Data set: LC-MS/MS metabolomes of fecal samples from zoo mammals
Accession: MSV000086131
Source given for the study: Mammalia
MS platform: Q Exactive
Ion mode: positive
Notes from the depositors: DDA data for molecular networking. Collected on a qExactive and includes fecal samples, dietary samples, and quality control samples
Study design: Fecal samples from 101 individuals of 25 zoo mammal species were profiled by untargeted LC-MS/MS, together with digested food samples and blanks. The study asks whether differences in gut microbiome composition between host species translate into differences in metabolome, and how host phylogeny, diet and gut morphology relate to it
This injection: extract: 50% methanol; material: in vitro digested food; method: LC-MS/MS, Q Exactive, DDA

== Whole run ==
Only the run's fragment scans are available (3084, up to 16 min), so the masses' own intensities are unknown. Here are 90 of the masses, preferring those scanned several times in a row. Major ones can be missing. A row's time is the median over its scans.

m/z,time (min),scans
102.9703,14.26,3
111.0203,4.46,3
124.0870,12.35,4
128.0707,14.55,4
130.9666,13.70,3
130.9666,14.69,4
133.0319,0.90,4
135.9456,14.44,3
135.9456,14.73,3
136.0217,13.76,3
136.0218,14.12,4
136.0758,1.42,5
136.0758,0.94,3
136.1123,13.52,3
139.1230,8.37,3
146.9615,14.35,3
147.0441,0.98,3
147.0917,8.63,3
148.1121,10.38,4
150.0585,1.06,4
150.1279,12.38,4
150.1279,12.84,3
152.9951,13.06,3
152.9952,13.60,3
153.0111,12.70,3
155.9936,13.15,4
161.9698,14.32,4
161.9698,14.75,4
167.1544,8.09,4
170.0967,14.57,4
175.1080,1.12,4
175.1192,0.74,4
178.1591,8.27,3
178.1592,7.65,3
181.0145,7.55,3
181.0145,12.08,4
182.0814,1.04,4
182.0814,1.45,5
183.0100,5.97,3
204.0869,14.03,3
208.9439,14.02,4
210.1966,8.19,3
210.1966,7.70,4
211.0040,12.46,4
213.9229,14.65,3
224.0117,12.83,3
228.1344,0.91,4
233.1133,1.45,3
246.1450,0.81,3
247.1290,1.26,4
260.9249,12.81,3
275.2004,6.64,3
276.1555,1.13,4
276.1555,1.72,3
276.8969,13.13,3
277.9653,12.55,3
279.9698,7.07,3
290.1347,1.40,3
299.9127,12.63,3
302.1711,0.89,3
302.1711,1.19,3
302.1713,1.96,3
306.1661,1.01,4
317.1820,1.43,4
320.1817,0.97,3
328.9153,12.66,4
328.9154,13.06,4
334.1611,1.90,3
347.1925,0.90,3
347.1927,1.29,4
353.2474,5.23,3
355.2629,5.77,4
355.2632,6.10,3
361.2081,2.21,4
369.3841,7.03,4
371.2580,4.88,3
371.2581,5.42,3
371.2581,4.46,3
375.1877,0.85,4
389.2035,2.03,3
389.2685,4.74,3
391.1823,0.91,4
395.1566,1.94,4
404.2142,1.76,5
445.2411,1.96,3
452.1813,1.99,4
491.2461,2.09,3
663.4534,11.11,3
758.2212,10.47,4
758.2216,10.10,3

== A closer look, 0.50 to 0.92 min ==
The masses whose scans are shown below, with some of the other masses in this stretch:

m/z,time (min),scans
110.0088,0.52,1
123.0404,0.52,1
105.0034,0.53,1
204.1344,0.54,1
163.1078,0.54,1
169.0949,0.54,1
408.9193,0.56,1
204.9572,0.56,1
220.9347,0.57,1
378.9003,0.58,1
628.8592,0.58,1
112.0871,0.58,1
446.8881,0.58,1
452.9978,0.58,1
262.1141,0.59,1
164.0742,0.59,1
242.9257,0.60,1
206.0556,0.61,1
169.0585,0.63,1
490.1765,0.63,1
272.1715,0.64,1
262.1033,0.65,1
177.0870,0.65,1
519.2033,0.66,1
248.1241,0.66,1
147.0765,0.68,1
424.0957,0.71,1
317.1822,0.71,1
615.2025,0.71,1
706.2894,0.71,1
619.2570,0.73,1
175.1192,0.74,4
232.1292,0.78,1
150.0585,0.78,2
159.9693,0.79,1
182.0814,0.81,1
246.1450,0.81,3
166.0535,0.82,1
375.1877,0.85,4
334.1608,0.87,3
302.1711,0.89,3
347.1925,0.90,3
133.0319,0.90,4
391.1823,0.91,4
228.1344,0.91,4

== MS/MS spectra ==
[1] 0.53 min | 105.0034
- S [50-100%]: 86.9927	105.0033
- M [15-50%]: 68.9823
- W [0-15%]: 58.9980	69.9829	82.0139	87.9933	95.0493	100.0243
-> Mass differences fit H2O to 86.9927, 2 H2O to 68.9823. Formula: undetermined. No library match.

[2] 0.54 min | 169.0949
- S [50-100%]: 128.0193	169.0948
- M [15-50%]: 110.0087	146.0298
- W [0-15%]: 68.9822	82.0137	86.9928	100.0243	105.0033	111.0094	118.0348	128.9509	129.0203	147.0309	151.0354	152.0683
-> Reads as magnesium adduct ion (MgC7H15NO2+). Confidence 0.58.

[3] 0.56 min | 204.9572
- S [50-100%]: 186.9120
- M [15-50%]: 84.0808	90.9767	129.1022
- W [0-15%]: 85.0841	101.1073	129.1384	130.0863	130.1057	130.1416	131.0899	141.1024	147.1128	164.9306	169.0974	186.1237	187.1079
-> Formula: undetermined. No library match.

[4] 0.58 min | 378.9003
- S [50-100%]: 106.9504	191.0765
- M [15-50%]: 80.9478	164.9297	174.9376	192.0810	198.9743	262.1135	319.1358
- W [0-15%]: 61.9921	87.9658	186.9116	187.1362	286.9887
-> Likely inorganic or metal-containing ion. A better scan would help confirm this. Confidence 0.78.

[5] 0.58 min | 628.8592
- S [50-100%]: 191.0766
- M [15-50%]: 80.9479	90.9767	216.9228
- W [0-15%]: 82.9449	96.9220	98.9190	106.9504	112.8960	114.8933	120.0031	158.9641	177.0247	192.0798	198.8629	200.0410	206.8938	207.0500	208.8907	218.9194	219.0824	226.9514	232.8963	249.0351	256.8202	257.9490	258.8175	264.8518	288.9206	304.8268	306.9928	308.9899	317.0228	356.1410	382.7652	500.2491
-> Likely inorganic or metal-containing ion. Confidence 0.80.

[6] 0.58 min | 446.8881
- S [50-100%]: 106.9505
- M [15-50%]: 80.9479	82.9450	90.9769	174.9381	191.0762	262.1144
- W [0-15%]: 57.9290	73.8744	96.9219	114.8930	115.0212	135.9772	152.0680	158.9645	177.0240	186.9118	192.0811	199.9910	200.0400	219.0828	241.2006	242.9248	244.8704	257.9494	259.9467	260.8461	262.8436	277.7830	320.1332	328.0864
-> Likely inorganic or metal-containing ion. Confidence 0.80.

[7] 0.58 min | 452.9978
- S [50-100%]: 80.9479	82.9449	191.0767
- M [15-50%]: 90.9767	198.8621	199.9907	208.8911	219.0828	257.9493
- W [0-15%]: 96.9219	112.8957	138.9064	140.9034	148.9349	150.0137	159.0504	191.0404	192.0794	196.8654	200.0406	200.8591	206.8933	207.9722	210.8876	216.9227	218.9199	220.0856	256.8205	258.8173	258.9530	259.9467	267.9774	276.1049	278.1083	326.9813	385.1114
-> Likely inorganic or metal-containing ion. Confidence 0.80.

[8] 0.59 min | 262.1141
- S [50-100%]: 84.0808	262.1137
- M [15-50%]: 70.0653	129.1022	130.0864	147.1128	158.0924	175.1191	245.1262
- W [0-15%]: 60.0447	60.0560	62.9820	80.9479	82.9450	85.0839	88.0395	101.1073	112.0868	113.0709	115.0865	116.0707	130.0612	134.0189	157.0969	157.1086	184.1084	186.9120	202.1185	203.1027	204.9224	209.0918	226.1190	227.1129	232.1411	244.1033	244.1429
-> Tentative formulas, best first: C8H16N5O5+, score 0.51. Top candidate: [M+H]+ of C8H15N5O5. Under C8H16N5O5+: assigned ions: 175.1191 C6H15N4O2+, 84.0808 C5H10N+. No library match.

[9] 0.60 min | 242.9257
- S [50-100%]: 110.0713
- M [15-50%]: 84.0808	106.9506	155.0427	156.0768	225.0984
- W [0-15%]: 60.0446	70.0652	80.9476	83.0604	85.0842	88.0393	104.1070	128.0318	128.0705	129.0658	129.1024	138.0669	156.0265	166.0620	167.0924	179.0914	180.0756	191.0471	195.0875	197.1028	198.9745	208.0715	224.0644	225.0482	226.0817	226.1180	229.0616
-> Likely inorganic or metal-containing ion. A better scan would help confirm this. Confidence 0.78.

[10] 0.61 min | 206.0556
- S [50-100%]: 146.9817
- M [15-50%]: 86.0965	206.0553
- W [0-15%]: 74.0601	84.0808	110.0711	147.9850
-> Mass differences fit C3H9N to 146.9817. [M+Na]+ of C5H14NO4P; best candidate, uncertain: Phosphocholine, C[N+](C)(C)CCOP(=O)([O-])O. A better scan would help confirm this. Confidence 0.64.
Possible structures for C5H14NO4P [M+Na]+ (probability): 0.64 Phosphocholine, C[N+](C)(C)CCOP(=O)([O-])O | 0.36 none of these

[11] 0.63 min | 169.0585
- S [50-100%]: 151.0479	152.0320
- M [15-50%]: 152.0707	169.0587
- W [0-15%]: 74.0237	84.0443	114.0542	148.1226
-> C5H10N2O3, seen as [M+Na]+; assigned to Glutamine, NC(=O)CCC(N)C(=O)O. Confidence 0.91. Likely class: Carboxylic acids and derivatives.
Possible structures for C5H10N2O3 [M+Na]+ (probability): 0.91 Glutamine, NC(=O)CCC(N)C(=O)O | 0.09 none of these

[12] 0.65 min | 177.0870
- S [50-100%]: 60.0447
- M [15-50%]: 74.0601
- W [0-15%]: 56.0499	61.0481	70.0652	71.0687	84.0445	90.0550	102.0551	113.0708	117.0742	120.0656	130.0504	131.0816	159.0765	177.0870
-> Peaks explained: 159.0765 C6H11N2O3+, 90.0550 C3H8NO2+, 74.0601 C3H8NO+, 60.0447 C2H6NO+. Ion formula C6H13N2O4+; adduct and structure open. Confidence 1.00.

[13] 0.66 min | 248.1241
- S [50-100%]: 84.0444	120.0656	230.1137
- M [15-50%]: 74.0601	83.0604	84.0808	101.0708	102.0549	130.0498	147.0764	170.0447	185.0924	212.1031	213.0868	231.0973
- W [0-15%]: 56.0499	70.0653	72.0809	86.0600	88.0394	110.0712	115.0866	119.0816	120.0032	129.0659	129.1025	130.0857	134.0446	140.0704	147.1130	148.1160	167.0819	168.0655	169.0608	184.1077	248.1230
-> Mass differences fit NH3 to 231.0973, H2O to 230.1137, H2O + NH3 to 213.0868, 2 H2O to 212.1031. [M+H]+ of C9H17N3O5; a weak lead is Glutaminyl-threonine, CC(O)C(NC(=O)C(N)CCC(N)=O)C(=O)O or something close to it. Confidence 0.57.

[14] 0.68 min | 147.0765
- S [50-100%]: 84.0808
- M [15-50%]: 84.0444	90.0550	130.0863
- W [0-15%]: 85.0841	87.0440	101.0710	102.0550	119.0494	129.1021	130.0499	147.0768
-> Appears at about the same time as scan 11, and the two masses fit one molecule, C5H10N2O3, as [M+Na]+ there and [M+H]+ here. So this ion is probably C5H11N2O3+.

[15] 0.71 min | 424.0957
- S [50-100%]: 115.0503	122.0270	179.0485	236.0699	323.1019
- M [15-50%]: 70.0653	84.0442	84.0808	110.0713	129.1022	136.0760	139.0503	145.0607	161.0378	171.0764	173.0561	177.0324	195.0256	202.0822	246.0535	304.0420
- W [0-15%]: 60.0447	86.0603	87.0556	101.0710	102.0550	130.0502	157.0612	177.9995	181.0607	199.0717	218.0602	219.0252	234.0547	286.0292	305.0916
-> By mass alone: 145.0607 C5H9N2O3+, 139.0503 C6H7N2O2+, 129.1022 C6H13N2O+, 115.0503 C4H7N2O2+, 70.0653 C4H8N+. Commonly read as 70.0653 (proline immonium), though other structures fit. Tentative formulas, best first: C21H18N3O5S+, score 0.16. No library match.

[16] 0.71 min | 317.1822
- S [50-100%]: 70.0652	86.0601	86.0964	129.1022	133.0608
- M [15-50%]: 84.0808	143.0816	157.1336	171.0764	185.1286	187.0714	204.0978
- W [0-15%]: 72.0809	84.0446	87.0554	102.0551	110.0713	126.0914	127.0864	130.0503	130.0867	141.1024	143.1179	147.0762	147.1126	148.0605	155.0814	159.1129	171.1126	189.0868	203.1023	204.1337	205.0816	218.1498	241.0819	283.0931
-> [M+H]+ of C13H24N4O5; a weak lead is Ile-Ala-Asn, CCC(C)C(N)C(=O)NC(C)C(=O)NC(CC(N)=O)C(=O)O or something close to it. Confidence 0.51.
Possible structures for C13H24N4O5 [M+H]+ (probability): 0.41 Ile-Ala-Asn, CCC(C)C(N)C(=O)NC(C)C(=O)NC(CC(N)=O)C(=O)O | 0.59 none of these

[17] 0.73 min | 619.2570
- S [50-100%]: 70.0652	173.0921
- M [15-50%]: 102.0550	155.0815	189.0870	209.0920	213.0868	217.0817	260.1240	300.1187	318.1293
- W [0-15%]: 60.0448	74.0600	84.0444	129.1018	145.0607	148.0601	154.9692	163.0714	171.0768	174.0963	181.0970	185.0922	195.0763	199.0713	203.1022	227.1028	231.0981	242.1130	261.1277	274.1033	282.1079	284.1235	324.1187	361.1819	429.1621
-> Likely formula C24H38N6O13 ([M+H]+, ion C24H39N6O13+). Confidence 0.92. Likely class: Polypeptides. A better scan would help confirm this.
Possible structures for C24H38N6O13 [M+H]+ (probability): 0.14 CC(O)C(NC(=O)C(N)CCC(=O)O)C(=O)NC(CCC(=O)O)C(=O)N1CCCC1C(=O)NCC(=O)NC(CO)C(=O)O (in silico) | 0.86 none of these

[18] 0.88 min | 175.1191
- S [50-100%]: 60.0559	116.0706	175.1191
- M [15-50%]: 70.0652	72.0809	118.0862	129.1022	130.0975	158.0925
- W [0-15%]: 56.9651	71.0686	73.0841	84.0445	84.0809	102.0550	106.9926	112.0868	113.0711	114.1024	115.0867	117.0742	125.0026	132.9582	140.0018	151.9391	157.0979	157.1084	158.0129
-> Fragments: 116.0706 C5H10NO2+, 70.0652 C4H8N+. C6H14N4O2, seen as [M+H]+. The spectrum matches Arginine, N=C(N)NCCCC(N)C(=O)O (MSI level 2). Regioisomers cannot be ruled out by MS2.

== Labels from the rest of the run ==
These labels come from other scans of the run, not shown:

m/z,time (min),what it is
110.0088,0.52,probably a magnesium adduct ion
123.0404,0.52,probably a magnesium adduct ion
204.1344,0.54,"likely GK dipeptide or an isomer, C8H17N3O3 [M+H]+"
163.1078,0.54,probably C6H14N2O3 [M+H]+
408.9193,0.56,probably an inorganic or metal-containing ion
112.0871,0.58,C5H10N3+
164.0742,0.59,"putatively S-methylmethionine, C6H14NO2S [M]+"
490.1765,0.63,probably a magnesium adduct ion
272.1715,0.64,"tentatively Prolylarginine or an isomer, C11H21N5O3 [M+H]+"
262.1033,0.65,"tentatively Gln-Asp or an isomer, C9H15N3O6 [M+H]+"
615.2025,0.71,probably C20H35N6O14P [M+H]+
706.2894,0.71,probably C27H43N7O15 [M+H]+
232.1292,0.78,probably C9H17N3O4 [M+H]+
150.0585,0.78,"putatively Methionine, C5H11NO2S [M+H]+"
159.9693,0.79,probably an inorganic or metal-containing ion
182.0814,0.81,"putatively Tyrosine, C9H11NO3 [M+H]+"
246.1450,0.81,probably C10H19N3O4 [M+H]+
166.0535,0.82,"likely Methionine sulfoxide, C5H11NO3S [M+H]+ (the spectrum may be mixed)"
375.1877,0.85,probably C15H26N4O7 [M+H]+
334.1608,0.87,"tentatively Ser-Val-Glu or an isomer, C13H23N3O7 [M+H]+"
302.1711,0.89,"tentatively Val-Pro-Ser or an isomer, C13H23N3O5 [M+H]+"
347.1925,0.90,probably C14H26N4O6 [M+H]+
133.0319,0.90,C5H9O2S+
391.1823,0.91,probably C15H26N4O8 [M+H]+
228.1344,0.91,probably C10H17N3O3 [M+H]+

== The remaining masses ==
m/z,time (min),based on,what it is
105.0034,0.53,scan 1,not assigned
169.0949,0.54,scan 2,probably a magnesium adduct ion
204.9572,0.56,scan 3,not assigned
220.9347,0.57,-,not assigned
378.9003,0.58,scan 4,probably an inorganic or metal-containing ion
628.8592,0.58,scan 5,probably an inorganic or metal-containing ion
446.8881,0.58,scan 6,probably an inorganic or metal-containing ion
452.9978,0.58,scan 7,probably an inorganic or metal-containing ion
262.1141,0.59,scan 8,not assigned
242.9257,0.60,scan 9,probably an inorganic or metal-containing ion
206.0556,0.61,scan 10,"tentatively Phosphocholine, C5H14NO4P [M+Na]+"
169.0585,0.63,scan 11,"Glutamine, C5H10N2O3 [M+Na]+"
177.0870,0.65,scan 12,C6H13N2O4+
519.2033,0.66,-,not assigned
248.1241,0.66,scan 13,"tentatively Glutaminyl-threonine or an isomer, C9H17N3O5 [M+H]+"
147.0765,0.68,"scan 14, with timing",probably [M+H]+ of the molecule that gives 169.0585 (Glutamine)
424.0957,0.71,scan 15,not assigned
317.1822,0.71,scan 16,"tentatively Ile-Ala-Asn or an isomer, C13H24N4O5 [M+H]+"
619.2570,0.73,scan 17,probably C24H38N6O13 [M+H]+
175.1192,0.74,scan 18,"putatively Arginine, C6H14N4O2 [M+H]+"

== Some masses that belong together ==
- At 0.63 min, 2 masses probably come from one molecule, Glutamine (C5H10N2O3): 169.0585 [M+Na]+ and 147.0765 [M+H]+.